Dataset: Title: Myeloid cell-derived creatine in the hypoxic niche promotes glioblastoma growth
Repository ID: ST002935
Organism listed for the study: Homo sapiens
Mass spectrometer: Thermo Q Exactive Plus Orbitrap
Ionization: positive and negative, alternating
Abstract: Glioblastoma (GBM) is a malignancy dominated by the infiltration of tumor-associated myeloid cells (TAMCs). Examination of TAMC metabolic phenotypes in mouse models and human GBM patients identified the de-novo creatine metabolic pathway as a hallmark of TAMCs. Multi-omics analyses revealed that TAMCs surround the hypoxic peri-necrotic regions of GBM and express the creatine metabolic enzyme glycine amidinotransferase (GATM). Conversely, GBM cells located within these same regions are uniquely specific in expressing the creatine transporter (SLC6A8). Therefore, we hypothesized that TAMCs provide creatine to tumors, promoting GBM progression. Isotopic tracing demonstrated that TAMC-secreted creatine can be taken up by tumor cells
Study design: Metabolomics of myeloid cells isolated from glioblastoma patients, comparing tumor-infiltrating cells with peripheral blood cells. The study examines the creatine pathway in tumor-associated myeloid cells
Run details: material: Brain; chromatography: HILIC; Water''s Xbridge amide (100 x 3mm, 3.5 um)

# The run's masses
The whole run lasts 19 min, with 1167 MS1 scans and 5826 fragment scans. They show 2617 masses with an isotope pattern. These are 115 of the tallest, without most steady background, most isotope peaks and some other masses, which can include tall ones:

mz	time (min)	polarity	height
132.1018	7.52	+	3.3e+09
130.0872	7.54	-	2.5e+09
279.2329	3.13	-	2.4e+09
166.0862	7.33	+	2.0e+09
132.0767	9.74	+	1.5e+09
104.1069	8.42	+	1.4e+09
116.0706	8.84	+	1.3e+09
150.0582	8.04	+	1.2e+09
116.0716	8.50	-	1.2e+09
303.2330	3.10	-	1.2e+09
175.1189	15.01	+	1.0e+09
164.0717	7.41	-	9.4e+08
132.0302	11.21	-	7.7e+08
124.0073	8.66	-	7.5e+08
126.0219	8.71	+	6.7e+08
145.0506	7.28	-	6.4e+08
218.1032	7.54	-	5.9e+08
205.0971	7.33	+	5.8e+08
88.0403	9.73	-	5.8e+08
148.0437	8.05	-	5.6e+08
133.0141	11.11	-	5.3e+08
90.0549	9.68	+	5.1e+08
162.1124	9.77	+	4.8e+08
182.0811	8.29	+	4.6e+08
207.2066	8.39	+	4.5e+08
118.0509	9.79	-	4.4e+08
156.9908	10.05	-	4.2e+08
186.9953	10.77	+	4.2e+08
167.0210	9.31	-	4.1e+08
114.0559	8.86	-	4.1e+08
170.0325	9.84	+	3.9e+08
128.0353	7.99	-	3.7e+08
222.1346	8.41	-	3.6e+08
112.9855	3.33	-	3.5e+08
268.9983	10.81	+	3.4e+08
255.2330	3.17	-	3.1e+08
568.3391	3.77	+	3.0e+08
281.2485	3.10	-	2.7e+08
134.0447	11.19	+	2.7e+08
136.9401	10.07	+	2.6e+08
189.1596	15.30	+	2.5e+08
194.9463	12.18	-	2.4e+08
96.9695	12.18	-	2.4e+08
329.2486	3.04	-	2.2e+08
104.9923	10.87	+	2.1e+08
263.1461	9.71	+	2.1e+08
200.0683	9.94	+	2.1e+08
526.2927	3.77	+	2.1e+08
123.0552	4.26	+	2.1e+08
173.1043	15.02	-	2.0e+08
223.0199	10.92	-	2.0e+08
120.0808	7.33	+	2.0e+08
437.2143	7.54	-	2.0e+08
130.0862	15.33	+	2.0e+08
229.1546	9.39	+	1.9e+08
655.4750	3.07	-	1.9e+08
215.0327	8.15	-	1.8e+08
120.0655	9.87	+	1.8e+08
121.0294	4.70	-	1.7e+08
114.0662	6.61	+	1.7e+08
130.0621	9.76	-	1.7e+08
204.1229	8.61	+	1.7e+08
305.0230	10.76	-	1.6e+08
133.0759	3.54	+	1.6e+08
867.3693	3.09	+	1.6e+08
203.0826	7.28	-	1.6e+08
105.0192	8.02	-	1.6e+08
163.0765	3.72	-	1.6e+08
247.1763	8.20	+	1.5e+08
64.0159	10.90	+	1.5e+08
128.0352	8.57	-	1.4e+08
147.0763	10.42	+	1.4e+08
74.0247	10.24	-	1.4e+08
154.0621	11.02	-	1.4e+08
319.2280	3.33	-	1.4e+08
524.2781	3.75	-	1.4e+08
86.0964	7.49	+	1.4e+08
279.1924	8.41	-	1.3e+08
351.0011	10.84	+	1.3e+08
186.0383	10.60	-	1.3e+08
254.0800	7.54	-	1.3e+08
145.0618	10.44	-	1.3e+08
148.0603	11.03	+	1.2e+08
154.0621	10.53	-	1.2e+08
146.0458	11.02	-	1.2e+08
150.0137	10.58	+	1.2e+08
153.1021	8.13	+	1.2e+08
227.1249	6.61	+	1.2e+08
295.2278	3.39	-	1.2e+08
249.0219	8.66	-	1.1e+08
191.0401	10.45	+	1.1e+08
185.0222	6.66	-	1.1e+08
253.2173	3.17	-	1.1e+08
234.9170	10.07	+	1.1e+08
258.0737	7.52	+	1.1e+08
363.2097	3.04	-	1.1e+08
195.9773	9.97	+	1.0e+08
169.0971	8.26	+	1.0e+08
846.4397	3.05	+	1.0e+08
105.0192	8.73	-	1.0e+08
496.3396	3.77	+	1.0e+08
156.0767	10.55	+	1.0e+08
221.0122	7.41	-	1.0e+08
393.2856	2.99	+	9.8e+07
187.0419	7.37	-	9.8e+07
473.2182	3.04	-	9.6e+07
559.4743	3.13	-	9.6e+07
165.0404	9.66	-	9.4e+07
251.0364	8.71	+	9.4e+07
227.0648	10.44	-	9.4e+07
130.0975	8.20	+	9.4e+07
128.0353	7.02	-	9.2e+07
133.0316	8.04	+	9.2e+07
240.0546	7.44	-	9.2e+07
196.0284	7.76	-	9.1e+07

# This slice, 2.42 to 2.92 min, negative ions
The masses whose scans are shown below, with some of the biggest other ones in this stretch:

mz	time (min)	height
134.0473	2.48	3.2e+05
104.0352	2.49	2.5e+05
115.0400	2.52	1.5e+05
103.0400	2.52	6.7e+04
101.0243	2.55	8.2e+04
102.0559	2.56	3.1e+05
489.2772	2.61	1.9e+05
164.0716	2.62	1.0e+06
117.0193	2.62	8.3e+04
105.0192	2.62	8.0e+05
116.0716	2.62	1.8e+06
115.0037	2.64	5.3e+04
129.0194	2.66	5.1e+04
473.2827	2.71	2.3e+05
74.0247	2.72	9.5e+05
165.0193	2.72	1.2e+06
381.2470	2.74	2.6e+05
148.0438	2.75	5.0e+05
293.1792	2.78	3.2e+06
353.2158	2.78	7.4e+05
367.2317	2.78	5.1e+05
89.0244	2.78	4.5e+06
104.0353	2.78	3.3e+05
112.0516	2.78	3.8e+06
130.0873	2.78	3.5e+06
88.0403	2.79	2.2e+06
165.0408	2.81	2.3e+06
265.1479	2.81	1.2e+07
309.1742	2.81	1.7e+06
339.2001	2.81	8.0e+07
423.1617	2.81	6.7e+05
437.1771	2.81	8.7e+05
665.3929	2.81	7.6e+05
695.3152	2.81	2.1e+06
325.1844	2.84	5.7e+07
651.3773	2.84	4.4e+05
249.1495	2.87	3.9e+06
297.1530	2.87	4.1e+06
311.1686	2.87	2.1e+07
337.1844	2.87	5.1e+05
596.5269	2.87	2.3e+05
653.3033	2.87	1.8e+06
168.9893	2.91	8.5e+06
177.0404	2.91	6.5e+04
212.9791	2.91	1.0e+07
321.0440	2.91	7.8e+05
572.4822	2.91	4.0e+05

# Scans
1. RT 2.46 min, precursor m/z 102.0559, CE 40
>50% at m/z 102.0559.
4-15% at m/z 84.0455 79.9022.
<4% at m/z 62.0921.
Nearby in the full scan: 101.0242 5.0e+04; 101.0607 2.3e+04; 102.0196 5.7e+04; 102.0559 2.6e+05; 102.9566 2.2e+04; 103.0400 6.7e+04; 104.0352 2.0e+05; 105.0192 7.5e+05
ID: Precursor loses H2O to 84.0455. C4H8NO2-; most likely C4H9NO2 as [M-H]-. No structure assigned.

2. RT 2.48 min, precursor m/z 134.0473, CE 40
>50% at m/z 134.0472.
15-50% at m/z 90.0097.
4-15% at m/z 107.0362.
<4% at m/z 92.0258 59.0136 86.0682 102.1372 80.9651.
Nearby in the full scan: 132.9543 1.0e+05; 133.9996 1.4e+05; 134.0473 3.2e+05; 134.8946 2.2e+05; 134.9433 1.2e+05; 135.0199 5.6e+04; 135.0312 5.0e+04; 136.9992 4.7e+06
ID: Fragments: 107.0362 C4H3N4-, 92.0258 C4H2N3-, 90.0097 C4N3-. The ion is C5H4N5-.

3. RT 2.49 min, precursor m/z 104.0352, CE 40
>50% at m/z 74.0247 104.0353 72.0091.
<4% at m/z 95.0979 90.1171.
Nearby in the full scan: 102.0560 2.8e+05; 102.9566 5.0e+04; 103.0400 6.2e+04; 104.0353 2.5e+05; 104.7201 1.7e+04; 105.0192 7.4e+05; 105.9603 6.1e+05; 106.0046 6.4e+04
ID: Fragments: 74.0247 C2H4NO2-, 72.0091 C2H2NO2-. C3H6NO3-; most likely C3H7NO3 as [M-H]-. No structure assigned.
Chance of each structure for C3H7NO3 [M-H]-:
48% SERINE, NC(CO)C(=O)O
12% 2,3-dihydroxypropanamide, NC(=O)C(O)CO
40% other

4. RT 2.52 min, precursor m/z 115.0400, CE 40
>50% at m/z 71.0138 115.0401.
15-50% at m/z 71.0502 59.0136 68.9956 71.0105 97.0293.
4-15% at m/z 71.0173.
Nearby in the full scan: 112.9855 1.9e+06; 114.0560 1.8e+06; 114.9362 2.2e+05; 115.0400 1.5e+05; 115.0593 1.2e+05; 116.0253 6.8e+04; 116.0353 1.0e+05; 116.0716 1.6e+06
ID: Peaks explained: 97.0293 C5H5O2-, 71.0502 C4H7O-, 71.0138 C3H3O2-, 59.0136 C2H3O2-. The ion is C5H7O3-.

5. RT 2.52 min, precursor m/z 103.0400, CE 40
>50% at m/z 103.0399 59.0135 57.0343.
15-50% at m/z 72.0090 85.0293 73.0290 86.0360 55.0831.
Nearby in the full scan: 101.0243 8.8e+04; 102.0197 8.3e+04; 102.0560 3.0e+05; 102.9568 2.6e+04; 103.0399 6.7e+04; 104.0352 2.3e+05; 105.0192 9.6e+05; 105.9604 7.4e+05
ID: Fragment formulas: 59.0135 C2H3O2-, 57.0343 C3H5O-. The ion is C4H7O3-.

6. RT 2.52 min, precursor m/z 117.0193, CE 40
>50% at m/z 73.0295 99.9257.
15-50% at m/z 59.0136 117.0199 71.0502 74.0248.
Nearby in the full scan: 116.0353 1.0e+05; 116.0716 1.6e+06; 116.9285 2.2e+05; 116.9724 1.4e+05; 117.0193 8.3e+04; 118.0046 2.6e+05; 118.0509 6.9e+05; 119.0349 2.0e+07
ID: Fragment formulas: 73.0295 C3H5O2-, 59.0136 C2H3O2-. The ion is C4H5O4-.

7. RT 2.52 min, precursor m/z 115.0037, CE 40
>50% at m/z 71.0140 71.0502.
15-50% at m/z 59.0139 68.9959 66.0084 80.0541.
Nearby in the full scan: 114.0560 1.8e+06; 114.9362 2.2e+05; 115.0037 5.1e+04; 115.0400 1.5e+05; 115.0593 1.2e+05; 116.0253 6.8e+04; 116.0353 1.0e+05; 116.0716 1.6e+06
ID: Precursor loses CO2 to 71.0140. The ion is C4H3O4-. This scan alone may not settle the call. The spectrum may be mixed.

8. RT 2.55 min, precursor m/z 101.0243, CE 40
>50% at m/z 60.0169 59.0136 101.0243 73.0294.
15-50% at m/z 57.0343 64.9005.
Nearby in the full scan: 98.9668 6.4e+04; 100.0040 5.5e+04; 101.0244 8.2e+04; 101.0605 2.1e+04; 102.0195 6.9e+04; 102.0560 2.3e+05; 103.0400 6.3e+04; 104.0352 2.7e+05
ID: Precursor loses CO to 73.0294, C2H2O to 59.0136, CO2 to 57.0343. Peaks explained: 73.0294 C3H5O2-, 59.0136 C2H3O2-, 57.0343 C3H5O-. The ion is C4H5O3-.

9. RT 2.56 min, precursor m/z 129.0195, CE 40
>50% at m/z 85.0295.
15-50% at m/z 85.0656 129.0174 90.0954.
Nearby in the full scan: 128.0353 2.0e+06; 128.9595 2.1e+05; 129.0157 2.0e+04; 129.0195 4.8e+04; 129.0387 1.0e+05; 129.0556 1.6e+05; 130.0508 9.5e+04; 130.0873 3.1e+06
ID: The ion is C5H5O4-.

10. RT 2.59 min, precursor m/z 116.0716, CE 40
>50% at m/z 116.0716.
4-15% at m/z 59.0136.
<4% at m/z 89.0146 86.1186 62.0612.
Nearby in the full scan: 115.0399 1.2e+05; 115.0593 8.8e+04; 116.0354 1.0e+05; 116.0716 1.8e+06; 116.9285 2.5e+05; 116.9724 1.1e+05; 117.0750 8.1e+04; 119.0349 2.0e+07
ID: Peaks explained: 62.0612 C2H8NO-, 59.0136 C2H3O2-. The ion is C5H10NO2-.

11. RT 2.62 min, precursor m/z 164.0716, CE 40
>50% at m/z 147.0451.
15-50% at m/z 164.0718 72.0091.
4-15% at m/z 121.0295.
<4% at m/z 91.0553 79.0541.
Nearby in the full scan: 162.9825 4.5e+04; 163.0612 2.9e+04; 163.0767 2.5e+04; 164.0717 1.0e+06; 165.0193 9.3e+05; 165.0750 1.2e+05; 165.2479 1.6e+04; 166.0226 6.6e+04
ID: Assigned ions: 147.0451 C9H7O2-, 121.0295 C7H5O2-, 72.0091 C2H2NO2-. [M-H]- of C9H11NO2: Phenylalanine, NC(Cc1ccccc1)C(=O)O, or an isomer much like it. Class: Carboxylic acids and derivatives.
Chance of each structure for C9H11NO2 [M-H]-:
48% Phenylalanine, NC(Cc1ccccc1)C(=O)O
52% other

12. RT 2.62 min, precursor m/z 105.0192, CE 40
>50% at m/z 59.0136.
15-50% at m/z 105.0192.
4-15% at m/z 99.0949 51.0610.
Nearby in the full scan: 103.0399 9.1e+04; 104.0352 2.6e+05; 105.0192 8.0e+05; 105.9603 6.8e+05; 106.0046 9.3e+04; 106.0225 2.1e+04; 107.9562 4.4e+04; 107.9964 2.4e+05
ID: The ion is C3H5O4-.

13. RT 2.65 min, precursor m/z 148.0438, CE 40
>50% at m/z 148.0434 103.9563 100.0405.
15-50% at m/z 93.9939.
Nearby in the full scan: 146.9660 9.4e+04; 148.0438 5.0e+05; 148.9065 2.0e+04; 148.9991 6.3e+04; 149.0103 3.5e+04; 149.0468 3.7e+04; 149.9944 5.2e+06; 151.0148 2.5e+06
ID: Precursor loses CH4S to 100.0405. Ion formula probably C5H10NO2S-.

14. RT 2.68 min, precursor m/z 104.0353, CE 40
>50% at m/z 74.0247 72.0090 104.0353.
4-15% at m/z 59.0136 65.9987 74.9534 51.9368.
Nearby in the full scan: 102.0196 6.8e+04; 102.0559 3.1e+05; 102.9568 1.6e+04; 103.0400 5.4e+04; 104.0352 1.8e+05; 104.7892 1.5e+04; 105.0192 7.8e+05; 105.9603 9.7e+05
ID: Precursor loses CH2O to 74.0247, CH4O to 72.0090. Assigned product ions: 74.0247 C2H4NO2-, 72.0090 C2H2NO2-, 59.0136 C2H3O2-. [M-H]- of C3H7NO3; a weak lead is SERINE, NC(CO)C(=O)O or something close to it. Class: Carboxylic acids and derivatives.
Chance of each structure for C3H7NO3 [M-H]-:
44% SERINE, NC(CO)C(=O)O
56% other

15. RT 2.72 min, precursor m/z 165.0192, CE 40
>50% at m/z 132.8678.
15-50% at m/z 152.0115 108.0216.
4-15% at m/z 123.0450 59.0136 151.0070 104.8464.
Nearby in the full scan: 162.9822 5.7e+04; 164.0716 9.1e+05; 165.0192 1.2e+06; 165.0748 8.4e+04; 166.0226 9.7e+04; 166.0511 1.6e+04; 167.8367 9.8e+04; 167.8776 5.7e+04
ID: C8H5O4-; most likely C8H6O4 as [M-H]-. No structure assigned. Much of the strong signal is not assigned to this ion.

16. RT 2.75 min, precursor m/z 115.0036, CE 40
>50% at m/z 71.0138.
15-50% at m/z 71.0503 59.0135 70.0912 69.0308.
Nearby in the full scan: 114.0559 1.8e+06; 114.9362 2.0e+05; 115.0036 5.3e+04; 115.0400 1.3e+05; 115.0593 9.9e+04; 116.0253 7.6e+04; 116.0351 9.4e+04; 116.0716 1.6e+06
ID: Precursor loses CO2 to 71.0138. By mass alone: 71.0138 C3H3O2-, 59.0135 C2H3O2-. No formula scored well. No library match. The spectrum may be mixed.

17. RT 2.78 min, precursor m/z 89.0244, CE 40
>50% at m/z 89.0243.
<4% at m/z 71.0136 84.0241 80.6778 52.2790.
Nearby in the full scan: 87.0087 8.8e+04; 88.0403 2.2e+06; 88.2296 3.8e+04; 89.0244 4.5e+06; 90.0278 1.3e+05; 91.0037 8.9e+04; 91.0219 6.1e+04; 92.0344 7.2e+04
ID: Precursor loses H2O to 71.0136. Ion formula probably C3H5O3-. This scan alone may not settle the call.

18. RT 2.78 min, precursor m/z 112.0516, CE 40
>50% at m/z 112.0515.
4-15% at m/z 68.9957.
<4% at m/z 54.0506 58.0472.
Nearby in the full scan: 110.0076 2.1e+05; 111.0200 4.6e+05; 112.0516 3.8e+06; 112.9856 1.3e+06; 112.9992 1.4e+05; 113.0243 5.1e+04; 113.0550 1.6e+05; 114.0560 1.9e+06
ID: Ion formula probably C4H6N3O-.

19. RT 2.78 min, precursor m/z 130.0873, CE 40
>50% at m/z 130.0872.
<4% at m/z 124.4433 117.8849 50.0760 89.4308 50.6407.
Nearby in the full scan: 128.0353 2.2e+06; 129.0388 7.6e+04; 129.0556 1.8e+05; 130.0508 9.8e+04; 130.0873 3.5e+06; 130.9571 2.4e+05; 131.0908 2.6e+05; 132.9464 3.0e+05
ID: The ion is C6H12NO2-. This scan alone may not settle the call.

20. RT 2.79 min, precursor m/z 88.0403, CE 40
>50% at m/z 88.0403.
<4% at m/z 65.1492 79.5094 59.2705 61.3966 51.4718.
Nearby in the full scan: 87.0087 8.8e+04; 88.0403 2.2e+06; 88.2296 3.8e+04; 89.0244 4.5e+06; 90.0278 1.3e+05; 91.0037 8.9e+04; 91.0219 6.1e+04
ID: Ion formula probably C3H6NO2-. May be an in-source fragment.

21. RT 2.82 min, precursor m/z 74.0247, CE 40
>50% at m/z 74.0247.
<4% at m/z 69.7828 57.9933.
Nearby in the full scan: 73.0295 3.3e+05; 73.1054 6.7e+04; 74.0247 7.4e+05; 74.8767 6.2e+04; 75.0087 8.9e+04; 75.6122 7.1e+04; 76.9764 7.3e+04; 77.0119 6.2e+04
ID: The ion is C2H4NO2-. May be an in-source fragment.

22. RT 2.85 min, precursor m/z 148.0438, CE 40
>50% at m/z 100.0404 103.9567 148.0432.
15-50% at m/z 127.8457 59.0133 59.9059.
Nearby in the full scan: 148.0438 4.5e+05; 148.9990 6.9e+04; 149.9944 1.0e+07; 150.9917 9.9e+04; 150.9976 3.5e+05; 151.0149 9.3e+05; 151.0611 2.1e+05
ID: Precursor loses CH4S to 100.0404. Peaks explained: 100.0404 C4H6NO2-, 59.0133 C2H3O2-. C5H10NO2S-; most likely C5H11NO2S as [M-H]-. No structure assigned.
Chance of each structure for C5H11NO2S [M-H]-:
30% Methionine, CSCCC(N)C(=O)O
70% other

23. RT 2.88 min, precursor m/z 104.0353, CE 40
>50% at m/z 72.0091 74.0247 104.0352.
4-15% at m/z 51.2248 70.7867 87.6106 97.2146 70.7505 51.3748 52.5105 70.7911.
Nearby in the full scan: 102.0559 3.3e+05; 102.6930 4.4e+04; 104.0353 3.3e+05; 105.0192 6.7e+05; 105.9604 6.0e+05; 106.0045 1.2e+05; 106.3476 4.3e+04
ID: Precursor loses CH2O to 74.0247, CH4O to 72.0091. Fragments: 74.0247 C2H4NO2-, 72.0091 C2H2NO2-. [M-H]- of C3H7NO3; a weak lead is SERINE, NC(CO)C(=O)O or something close to it.
Chance of each structure for C3H7NO3 [M-H]-:
44% SERINE, NC(CO)C(=O)O
56% other

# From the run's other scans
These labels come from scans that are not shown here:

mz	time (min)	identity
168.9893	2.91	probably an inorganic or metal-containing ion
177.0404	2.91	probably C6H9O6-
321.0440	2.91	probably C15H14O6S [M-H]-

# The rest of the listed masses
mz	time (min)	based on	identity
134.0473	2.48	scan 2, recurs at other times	C5H4N5- (perhaps background, or a peak's tail)
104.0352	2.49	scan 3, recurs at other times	probably C3H7NO3 [M-H]- (perhaps background, or a peak's tail)
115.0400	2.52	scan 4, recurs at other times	C5H7O3- (perhaps background, or a peak's tail)
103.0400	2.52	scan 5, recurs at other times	C4H7O3- (perhaps background, or a peak's tail)
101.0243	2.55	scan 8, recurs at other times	C4H5O3- (perhaps background, or a peak's tail)
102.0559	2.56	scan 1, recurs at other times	probably C4H9NO2 [M-H]- (perhaps background, or a peak's tail)
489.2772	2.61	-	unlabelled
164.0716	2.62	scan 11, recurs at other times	Phenylalanine or an isomer, C9H11NO2 [M-H]- (perhaps background, or a peak's tail)
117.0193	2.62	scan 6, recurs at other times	C4H5O4- (perhaps background, or a peak's tail)
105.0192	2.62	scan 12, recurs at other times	C3H5O4- (perhaps background, or a peak's tail)
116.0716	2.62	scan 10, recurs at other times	C5H10NO2- (perhaps background, or a peak's tail)
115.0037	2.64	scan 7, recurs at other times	probably C4H3O4- (the spectrum may be mixed) (perhaps background, or a peak's tail)
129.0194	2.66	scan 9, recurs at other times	C5H5O4- (perhaps background, or a peak's tail)
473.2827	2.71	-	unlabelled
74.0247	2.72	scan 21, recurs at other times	probably C2H4NO2- (perhaps background, or a peak's tail)
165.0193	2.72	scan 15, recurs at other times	probably C8H6O4 [M-H]- (the spectrum may be mixed) (perhaps background, or a peak's tail)
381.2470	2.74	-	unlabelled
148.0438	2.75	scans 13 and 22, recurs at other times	probably C5H11NO2S [M-H]- (perhaps background, or a peak's tail)
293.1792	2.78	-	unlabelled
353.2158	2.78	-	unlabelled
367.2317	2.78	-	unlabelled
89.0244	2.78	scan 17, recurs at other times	tentatively C3H5O3- (perhaps background, or a peak's tail)
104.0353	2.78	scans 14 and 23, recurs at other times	tentatively SERINE or an isomer, C3H7NO3 [M-H]- (perhaps background, or a peak's tail)
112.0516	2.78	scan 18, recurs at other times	tentatively C4H6N3O- (perhaps background, or a peak's tail)
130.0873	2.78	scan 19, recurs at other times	probably C6H12NO2- (perhaps background, or a peak's tail)
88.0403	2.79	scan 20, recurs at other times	tentatively C3H6NO2- (perhaps background, or a peak's tail)
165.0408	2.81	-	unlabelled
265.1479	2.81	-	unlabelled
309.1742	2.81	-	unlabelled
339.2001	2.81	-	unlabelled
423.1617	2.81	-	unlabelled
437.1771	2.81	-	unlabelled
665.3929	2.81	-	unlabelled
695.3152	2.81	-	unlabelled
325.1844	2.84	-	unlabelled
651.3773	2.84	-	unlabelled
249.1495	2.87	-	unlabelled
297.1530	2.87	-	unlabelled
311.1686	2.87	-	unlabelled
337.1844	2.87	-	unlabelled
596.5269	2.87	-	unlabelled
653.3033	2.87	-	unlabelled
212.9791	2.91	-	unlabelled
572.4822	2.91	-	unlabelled